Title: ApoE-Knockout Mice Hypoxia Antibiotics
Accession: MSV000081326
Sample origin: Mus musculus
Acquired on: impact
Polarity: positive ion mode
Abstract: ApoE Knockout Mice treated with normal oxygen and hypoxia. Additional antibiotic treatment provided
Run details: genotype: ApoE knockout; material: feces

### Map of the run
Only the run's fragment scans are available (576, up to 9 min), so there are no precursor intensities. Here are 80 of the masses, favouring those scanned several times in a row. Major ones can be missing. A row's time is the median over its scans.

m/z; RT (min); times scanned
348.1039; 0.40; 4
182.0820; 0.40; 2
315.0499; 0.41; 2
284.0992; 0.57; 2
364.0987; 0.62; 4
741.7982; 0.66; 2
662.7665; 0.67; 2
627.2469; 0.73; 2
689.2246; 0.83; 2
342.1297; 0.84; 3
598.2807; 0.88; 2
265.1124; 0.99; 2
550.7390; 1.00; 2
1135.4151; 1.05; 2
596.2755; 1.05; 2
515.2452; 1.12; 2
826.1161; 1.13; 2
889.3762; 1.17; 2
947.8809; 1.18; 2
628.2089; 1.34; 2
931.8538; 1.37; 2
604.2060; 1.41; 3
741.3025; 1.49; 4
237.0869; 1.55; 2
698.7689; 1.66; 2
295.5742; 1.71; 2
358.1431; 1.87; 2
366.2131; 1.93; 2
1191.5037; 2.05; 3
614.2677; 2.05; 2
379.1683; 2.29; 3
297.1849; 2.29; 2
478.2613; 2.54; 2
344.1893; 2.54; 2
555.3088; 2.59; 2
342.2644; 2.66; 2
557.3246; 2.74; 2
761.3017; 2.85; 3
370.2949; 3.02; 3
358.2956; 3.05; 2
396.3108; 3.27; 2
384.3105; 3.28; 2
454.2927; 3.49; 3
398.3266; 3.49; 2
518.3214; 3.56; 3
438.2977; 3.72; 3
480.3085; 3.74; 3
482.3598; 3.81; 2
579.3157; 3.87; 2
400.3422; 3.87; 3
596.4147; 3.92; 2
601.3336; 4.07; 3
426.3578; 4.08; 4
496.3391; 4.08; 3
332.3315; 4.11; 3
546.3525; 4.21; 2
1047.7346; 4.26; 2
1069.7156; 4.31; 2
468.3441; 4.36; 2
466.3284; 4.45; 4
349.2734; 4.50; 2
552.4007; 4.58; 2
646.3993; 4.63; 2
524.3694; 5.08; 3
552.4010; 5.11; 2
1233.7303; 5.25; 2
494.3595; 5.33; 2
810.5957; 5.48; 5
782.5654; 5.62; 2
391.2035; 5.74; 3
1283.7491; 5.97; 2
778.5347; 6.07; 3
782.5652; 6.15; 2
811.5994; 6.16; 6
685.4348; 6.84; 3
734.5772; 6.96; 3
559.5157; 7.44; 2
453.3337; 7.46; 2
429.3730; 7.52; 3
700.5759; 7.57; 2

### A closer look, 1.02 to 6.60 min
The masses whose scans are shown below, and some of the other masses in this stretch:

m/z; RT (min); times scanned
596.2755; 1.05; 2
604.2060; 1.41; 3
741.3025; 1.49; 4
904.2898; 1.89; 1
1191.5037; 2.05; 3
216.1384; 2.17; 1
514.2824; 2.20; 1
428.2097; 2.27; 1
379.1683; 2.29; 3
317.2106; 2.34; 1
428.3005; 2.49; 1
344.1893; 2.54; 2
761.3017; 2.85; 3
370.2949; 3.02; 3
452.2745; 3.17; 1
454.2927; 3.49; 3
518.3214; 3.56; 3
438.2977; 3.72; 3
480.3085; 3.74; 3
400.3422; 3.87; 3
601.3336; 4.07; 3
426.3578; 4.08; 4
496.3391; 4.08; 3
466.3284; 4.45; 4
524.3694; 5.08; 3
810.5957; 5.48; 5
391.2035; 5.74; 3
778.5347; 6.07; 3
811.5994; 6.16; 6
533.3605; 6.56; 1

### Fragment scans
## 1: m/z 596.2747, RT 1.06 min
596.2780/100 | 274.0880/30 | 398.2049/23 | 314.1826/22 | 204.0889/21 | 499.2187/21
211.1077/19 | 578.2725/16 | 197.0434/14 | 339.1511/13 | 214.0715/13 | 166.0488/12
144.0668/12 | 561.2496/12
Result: No confident match or formula.

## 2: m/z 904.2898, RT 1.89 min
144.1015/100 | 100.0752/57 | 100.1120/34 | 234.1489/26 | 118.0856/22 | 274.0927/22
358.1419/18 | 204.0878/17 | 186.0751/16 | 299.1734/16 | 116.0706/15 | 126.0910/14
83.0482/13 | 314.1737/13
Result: By mass alone: 118.0856 C5H12NO2+, 116.0706 C5H10NO2+, 100.1120 C6H14N+.

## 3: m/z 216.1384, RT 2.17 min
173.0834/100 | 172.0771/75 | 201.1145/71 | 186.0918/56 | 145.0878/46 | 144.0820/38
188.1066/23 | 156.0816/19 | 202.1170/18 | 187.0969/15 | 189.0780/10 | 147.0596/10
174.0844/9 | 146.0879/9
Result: Ion formula C14H18NO+; adduct and structure open.
Peak assignments: 201.1145 C13H15NO+• | 188.1066 C12H14NO+ (C2H4 lost) | 186.0918 C12H12NO+ (C2H6 lost) | 173.0834 C11H11NO+• | 156.0816 C11H10N+ (C3H8O lost) | 145.0878 C10H11N+•

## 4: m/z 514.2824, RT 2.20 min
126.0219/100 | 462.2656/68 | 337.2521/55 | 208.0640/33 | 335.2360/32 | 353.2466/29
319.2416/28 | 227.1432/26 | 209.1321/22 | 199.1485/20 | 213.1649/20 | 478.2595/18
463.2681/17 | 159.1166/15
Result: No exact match. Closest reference: Taurocholic acid, CC(CCC(=O)NCCS(=O)(=O)O)C1CCC2C3C(O)CC4CC(O)CCC4(C)C3CC(O)C12C ([M+H-2H2O]+ 480.2778), shifted by +34.0055 (+H2O2). That gives C26H44NO7S+. Reads as two hydroxyls across a double bond. Treat the relationship as a lead only.
Peak assignments: 353.2466 C24H33O2+ | 337.2521 C24H33O+ | 319.2416 C24H31+ | 227.1432 C16H19O+ | 213.1649 C16H21+ | 209.1321 C16H17+ | 208.0640 C7H14NO4S+ | 199.1485 C15H19+ | 159.1166 C12H15+ | 126.0219 C2H8NO3S+

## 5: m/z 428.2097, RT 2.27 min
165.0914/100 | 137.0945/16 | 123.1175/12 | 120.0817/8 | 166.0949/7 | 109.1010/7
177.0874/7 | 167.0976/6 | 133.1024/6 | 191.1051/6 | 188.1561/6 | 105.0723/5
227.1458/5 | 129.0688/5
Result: Ion formula C21H34NO6S+; adduct and structure open. Likely class: Benzopyrans.
Peak assignments: 227.1458 C13H23OS+ | 165.0914 C10H13O2+ | 123.1175 C9H15+ | 109.1010 C8H13+ | 105.0723 C5H13S+

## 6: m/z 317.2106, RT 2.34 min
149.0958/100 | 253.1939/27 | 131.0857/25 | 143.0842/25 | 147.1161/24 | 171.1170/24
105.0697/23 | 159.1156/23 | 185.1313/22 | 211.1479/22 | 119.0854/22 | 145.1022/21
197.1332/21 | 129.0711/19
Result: Ion formula C20H29O3+; adduct and structure open.
Peak assignments: 253.1939 C19H25+ (CH2O2 + H2O lost) | 211.1479 C16H19+ | 197.1332 C15H17+ | 185.1313 C14H17+ | 171.1170 C13H15+ | 149.0958 C10H13O+ | 147.1161 C11H15+ | 131.0857 C10H11+ | 119.0854 C9H11+ | 105.0697 C8H9+

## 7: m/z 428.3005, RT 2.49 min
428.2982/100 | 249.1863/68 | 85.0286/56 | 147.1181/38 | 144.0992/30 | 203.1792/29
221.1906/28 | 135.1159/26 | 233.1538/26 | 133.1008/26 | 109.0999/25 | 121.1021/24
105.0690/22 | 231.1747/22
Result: Ion formula C23H42NO6+; adduct and structure open.
Peak assignments: 428.2982 precursor | 249.1863 C16H25O2+ | 233.1538 C15H21O2+ | 231.1747 C16H23O+ | 221.1906 C15H25O+ | 203.1792 C15H23+ | 135.1159 C10H15+ | 133.1008 C10H13+ | 105.0690 C8H9+ | 85.0286 C4H5O2+

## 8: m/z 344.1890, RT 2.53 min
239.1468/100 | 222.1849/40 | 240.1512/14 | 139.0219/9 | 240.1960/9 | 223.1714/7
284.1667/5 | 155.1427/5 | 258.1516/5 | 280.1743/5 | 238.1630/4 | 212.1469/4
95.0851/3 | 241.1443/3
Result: Best ion formula, uncertain: C17H30NO4S+.
Peak assignments: 284.1667 C15H26NO2S+ (C2H4O2 lost) | 280.1743 C16H26NOS+ (CH2O2 + H2O lost) | 258.1516 C13H24NO2S+ (C4H6O2 lost) | 240.1960 C14H26NO2+ | 239.1468 C14H23OS+ | 238.1630 C14H24NS+ | 222.1849 C14H24NO+ | 155.1427 C10H19O+ | 139.0219 C7H7OS+

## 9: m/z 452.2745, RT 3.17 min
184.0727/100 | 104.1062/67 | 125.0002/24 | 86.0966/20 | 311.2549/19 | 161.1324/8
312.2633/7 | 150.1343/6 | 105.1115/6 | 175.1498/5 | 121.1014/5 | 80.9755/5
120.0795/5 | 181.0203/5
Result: Best ion formula, uncertain: C21H43NO7P+. Likely class: Glycerophospholipids.
Peak assignments: 184.0727 C5H15NO4P+ | 161.1324 C12H17+ | 125.0002 C2H6O4P+ | 121.1014 C9H13+ | 104.1062 C5H14NO+ | 86.0966 C5H12N+

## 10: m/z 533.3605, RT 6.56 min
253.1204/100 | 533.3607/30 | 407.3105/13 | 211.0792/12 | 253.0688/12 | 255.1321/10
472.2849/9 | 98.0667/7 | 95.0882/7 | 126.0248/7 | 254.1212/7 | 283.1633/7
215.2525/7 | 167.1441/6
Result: Candidate ion formulas, none certain: C27H53N2O6S+, score 0.11.

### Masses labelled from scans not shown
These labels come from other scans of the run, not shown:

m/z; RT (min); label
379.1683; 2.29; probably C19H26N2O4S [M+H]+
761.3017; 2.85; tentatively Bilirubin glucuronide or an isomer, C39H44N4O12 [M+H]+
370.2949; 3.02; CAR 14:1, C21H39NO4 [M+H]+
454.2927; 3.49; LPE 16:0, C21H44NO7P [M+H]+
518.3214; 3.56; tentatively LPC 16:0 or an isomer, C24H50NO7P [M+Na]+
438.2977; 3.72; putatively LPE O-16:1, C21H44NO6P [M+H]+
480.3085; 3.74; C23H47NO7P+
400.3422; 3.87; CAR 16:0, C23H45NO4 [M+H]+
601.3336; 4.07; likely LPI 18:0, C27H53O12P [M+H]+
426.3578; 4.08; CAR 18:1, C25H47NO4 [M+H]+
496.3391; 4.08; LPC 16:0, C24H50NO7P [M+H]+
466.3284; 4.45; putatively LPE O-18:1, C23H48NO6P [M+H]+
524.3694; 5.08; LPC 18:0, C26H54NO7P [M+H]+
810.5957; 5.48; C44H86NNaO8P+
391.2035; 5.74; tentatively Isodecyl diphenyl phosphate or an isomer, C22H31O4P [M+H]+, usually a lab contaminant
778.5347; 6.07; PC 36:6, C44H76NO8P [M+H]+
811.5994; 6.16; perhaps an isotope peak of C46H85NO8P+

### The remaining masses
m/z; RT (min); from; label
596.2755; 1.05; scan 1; unlabelled
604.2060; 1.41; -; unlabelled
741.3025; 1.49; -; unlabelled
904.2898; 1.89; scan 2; unlabelled
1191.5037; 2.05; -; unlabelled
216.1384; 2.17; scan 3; C14H18NO+
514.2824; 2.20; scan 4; C26H44NO7S+
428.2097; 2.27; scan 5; C21H34NO6S+
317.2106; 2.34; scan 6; C20H29O3+
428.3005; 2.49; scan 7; C23H42NO6+
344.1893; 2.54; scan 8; tentatively C17H30NO4S+
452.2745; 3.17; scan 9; tentatively C21H43NO7P+
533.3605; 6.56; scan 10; unlabelled